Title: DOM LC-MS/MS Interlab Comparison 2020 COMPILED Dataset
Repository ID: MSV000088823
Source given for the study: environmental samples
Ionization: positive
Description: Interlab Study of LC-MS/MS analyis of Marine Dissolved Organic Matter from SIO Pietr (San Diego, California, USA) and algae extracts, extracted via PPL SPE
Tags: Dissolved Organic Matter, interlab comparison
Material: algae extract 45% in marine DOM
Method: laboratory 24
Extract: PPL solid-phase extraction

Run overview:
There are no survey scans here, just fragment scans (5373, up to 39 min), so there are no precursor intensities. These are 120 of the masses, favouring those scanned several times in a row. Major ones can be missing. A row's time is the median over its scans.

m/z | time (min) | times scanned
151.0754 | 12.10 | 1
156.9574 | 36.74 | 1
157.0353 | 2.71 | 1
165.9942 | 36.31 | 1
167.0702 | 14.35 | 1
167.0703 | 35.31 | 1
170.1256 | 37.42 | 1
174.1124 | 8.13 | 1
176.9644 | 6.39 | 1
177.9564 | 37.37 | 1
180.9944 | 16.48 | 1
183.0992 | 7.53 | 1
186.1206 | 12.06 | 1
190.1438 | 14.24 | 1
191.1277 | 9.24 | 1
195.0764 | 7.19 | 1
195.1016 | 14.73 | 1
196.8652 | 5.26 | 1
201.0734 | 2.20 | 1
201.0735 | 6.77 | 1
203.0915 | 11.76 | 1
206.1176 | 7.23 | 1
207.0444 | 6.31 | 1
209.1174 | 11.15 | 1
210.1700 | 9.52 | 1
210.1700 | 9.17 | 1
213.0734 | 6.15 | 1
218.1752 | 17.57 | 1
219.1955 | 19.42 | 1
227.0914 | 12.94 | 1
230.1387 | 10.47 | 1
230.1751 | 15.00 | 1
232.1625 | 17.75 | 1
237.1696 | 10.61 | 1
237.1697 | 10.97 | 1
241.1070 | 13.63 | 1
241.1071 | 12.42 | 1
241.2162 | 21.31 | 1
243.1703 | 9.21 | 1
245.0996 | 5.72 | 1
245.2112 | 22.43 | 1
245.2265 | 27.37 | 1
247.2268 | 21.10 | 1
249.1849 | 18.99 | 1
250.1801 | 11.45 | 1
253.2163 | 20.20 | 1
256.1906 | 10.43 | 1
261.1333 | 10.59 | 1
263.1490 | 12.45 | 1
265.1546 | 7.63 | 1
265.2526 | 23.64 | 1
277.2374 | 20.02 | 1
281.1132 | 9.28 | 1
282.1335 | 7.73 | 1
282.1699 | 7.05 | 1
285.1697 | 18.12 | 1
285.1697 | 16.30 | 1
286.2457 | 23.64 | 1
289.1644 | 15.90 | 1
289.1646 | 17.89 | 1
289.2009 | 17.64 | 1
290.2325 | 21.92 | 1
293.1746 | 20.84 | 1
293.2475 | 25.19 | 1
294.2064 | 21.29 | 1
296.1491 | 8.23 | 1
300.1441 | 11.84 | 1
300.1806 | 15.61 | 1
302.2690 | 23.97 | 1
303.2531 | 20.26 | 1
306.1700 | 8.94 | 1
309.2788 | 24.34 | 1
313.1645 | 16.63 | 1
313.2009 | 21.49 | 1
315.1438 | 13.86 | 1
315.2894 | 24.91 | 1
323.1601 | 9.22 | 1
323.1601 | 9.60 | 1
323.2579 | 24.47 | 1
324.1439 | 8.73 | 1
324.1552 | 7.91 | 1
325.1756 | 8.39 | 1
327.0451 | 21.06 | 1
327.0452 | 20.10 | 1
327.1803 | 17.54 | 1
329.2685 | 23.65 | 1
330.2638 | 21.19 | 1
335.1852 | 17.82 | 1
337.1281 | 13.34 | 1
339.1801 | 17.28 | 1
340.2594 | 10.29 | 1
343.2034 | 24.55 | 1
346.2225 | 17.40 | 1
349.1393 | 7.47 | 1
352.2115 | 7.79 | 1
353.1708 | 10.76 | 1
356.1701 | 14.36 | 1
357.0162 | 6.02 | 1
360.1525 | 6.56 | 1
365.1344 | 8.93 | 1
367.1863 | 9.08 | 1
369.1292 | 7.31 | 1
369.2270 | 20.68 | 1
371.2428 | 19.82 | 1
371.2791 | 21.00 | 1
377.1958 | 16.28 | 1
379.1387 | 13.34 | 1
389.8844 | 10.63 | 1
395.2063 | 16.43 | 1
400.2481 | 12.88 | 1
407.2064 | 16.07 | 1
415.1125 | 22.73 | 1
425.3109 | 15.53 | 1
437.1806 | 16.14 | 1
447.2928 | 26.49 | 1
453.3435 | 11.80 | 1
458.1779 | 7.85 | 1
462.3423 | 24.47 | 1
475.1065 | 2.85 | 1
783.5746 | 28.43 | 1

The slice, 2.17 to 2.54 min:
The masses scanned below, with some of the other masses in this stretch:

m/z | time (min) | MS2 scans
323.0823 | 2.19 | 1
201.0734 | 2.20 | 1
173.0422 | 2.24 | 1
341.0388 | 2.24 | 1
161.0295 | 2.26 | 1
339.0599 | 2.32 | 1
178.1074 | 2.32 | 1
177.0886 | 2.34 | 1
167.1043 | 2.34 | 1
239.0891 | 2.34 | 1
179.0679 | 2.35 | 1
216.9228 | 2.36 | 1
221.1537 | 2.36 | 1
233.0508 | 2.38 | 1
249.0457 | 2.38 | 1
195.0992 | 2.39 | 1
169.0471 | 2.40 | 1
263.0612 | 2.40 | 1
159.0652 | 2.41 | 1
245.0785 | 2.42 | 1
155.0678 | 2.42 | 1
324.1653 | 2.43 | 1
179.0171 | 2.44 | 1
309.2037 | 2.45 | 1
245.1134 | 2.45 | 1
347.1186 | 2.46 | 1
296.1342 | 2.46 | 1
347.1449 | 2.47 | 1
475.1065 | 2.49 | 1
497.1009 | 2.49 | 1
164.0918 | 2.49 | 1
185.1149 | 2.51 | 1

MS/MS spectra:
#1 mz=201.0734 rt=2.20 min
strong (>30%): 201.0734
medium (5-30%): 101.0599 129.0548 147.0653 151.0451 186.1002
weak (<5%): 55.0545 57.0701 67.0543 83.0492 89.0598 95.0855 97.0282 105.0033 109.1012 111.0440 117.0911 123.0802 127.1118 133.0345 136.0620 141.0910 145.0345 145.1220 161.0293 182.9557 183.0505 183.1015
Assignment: Ion formula probably C7H14NaO5+.

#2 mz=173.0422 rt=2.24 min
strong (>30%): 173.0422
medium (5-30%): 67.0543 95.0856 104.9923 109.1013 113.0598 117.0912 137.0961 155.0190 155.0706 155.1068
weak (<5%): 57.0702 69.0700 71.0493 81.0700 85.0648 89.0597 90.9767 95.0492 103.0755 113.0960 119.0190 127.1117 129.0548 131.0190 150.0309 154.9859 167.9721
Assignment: Fragments with one fitting formula: 89.0597 C4H9O2+, 71.0493 C4H7O+.

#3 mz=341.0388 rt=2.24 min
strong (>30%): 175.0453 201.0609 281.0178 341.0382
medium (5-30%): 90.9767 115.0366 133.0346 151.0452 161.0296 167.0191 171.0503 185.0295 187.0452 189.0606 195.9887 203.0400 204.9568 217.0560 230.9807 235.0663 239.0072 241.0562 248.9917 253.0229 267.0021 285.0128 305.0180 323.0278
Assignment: Losses from the precursor: H2O to 323.0278, 2 H2O to 305.0180, C2H4O2 to 281.0178.

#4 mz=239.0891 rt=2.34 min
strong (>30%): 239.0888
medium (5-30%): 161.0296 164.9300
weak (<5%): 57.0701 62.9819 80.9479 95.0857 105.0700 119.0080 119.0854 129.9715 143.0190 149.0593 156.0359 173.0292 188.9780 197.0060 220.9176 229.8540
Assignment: Ion formula probably C10H16NaO5+. Another ion of the same compound would help confirm this.

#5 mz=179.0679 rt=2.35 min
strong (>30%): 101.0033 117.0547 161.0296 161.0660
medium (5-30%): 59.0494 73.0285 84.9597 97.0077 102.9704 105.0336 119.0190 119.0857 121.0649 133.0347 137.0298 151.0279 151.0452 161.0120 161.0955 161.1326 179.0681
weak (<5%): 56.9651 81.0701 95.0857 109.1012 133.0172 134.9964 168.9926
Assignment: Fragments with one fitting formula: 117.0547 C5H9O3+, 73.0285 C3H5O2+, 59.0494 C3H7O+.

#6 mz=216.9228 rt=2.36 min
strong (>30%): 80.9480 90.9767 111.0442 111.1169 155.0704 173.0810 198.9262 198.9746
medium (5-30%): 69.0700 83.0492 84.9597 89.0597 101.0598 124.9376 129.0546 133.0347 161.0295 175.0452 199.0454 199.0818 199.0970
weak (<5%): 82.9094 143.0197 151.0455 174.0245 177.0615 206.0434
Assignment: No confident match or formula.

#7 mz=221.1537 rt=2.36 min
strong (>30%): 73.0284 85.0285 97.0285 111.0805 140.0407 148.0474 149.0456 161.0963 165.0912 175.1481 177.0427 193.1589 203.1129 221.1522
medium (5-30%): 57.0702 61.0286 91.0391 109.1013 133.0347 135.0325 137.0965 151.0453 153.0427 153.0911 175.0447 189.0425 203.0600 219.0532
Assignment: Ion C14H21O2+, likely [M+H]+ of C14H20O2; structure open.

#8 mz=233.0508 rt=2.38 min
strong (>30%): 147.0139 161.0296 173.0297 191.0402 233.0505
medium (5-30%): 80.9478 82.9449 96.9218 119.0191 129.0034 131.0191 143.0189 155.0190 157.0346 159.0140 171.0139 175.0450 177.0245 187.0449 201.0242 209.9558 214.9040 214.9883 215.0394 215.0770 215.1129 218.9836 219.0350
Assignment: Losses from the precursor: CH4O to 201.0242, C2H2O to 191.0402, CH2O2 to 187.0449, C2H4O2 to 173.0297. Ranked ion formulas (unconfirmed): C8H14N2O2PS+ 0.12.

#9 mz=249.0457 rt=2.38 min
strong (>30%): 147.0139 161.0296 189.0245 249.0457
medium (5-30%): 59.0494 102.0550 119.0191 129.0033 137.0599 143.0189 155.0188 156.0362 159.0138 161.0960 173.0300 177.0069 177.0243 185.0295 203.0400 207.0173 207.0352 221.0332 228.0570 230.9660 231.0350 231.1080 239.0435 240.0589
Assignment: Losses from the precursor: H2O to 231.0350, C2H2O to 207.0352, C2H4O2 to 189.0245. Ranked ion formulas (unconfirmed): C9H14ClN2O2S+ 0.31; C8H14N2O3PS+ 0.15.

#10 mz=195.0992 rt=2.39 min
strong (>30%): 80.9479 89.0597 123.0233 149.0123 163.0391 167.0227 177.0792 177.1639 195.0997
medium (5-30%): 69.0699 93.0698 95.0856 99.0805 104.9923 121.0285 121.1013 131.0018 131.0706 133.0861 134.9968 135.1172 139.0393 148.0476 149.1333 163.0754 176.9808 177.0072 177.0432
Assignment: Fragments with one fitting formula: 133.0861 C6H13O3+, 131.0706 C6H11O3+, 99.0805 C6H11O+, 95.0856 C7H11+, 89.0597 C4H9O2+, 69.0699 C5H9+.

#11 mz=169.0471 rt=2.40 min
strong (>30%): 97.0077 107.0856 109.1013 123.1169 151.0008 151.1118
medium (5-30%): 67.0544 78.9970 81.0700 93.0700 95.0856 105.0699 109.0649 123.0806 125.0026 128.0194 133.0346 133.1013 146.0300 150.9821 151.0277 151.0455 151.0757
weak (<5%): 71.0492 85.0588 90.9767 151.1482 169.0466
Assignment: Ion formula probably C6H10NaO4+. Some main peaks are unassigned, so the spectrum may be mixed.

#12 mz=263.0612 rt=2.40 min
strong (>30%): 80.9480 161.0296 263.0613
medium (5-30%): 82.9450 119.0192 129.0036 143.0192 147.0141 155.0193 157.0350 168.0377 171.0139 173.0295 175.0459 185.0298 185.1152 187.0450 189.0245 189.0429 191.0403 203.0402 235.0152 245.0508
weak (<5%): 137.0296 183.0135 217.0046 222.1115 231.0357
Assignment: Losses from the precursor: H2O to 245.0508, CH4O to 231.0357, C2H4O2 to 203.0402.

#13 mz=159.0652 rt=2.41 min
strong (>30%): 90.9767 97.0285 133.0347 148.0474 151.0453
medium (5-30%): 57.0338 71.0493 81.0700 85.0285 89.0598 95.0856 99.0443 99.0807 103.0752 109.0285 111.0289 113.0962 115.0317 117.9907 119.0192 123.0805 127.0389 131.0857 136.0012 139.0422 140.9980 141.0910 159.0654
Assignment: Ion C7H11O4+, likely [M+H]+ of C7H10O4; structure open. Some main peaks are unassigned, so the spectrum may be mixed.

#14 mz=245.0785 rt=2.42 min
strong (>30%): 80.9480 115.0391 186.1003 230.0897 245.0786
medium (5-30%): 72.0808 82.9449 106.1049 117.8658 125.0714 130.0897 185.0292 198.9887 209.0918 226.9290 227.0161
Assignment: Ion formula C12H14NaO4+; adduct and structure open. Another ion of the same compound would help confirm this.

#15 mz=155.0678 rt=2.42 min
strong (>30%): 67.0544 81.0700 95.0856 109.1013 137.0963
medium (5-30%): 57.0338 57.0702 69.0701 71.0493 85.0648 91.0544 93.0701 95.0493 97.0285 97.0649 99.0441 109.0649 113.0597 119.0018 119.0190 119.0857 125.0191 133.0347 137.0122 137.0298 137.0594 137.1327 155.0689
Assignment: Ion formula probably C6H12NaO3+. Some main peaks are unassigned, so the spectrum may be mixed.

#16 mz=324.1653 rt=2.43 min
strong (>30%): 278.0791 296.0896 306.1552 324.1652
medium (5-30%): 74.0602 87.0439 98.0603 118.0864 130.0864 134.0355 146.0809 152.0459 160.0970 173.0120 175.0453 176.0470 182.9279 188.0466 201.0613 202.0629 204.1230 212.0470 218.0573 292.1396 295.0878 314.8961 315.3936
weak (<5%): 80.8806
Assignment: Ion formula C13H26NO8+; adduct and structure open. A better scan would help confirm this.

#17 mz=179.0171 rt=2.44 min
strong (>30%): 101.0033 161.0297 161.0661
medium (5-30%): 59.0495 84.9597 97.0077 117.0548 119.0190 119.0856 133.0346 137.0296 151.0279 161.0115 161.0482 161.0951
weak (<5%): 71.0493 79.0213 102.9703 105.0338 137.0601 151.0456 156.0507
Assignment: Ion formula probably C4H12NaO2S2+. The call may need more than this one scan.

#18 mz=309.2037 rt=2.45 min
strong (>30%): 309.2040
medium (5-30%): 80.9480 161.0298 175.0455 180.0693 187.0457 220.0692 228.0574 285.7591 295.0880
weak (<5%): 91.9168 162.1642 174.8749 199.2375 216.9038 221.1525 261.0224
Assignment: Ion formula C16H30NaO4+; adduct and structure open. Another ion of the same compound would help confirm this.

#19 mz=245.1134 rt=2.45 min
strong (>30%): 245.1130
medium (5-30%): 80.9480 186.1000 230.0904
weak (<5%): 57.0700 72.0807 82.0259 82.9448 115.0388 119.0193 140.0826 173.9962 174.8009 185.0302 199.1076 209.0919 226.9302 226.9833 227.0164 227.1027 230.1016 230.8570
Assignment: Ion formula C10H17N2O5+; adduct and structure open. Class: Carboxylic acids and derivatives.
Peak assignments:
m/z 57.0700 C4H9+ (C6H8N2O5 lost)
m/z 72.0807 C4H10N+ (C6H7NO5 lost)
m/z 115.0388 C5H7O3+ (C5H10N2O2 lost)
m/z 199.1076 C9H15N2O3+ (CH2O2 lost)
m/z 209.0919 C10H13N2O3+ (2 H2O lost)
m/z 227.1027 C10H15N2O4+ (H2O lost)
m/z 230.0904 C9H14N2O5+•
m/z 245.1130 C10H17N2O5+ precursor

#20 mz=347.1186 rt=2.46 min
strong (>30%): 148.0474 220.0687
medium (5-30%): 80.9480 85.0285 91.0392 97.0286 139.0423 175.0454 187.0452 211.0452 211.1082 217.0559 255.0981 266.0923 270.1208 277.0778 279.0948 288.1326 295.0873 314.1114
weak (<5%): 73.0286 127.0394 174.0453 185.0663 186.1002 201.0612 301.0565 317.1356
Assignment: Fragments with one fitting formula: 97.0286 C5H5O2+, 91.0392 C3H7O3+, 85.0285 C4H5O2+.

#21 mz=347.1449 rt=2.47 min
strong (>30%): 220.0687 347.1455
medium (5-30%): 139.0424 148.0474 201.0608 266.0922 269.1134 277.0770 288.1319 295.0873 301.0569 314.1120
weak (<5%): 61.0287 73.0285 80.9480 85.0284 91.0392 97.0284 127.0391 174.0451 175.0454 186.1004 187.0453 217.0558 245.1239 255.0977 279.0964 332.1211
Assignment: Ion C14H23N2O8+, likely [M+H]+ of C14H22N2O8; structure open.
Peak assignments:
m/z 61.0287 C2H5O2+
m/z 73.0285 C3H5O2+
m/z 85.0284 C4H5O2+
m/z 91.0392 C3H7O3+
m/z 97.0284 C5H5O2+
m/z 127.0391 C6H7O3+
m/z 187.0453 C4H11O8+ (C10H12N2 lost)
m/z 201.0608 C5H13O8+ (C9H10N2 lost)
m/z 255.0977 C11H15N2O5+ (C3H8O3 lost)
m/z 269.1134 C12H17N2O5+ (C2H6O3 lost)
m/z 288.1319 C12H20N2O6+•
m/z 314.1120 C13H18N2O7+•
m/z 347.1455 C14H23N2O8+ precursor

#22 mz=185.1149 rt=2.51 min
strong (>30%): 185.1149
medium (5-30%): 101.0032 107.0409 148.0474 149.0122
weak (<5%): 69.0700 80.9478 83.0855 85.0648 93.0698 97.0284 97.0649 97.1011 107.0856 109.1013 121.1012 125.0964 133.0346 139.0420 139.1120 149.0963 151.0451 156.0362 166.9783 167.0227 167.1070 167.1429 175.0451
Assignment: Ion formula probably C8H18NaO3+. A better scan would help confirm this.

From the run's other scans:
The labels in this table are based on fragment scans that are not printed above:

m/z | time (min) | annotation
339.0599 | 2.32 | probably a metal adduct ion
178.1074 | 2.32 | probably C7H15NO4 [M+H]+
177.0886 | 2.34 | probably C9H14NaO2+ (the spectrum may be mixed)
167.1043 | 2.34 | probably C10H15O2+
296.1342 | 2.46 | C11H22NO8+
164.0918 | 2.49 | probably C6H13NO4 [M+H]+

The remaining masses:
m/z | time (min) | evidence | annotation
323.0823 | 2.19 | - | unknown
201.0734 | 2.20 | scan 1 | tentatively C7H14NaO5+
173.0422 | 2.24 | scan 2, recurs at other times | unknown (perhaps background, or a peak's tail)
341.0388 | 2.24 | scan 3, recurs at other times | unknown (perhaps background, or a peak's tail)
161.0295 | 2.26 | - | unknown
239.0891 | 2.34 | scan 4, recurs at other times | tentatively C10H16NaO5+ (perhaps background, or a peak's tail)
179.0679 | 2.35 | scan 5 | unknown
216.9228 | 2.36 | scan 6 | unknown
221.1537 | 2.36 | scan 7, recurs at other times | probably C14H20O2 [M+H]+ (perhaps background, or a peak's tail)
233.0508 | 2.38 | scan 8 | unknown
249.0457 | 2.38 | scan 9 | unknown
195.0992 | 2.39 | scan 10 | unknown
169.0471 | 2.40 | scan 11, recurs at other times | tentatively C6H10NaO4+ (the spectrum may be mixed) (perhaps background, or a peak's tail)
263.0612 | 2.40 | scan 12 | unknown
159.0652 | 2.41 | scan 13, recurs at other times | probably C7H10O4 [M+H]+ (the spectrum may be mixed) (perhaps background, or a peak's tail)
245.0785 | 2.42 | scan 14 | probably C12H14NaO4+
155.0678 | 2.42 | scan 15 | tentatively C6H12NaO3+ (the spectrum may be mixed)
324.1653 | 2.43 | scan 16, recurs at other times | probably C13H26NO8+ (perhaps background, or a peak's tail)
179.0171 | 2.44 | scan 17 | tentatively C4H12NaO2S2+
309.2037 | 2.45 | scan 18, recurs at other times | probably C16H30NaO4+ (perhaps background, or a peak's tail)
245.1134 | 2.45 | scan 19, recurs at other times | C10H17N2O5+ (perhaps background, or a peak's tail)
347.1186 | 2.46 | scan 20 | unknown
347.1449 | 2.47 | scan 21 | probably C14H22N2O8 [M+H]+
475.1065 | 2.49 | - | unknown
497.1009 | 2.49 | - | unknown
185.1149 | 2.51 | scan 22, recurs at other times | tentatively C8H18NaO3+ (perhaps background, or a peak's tail)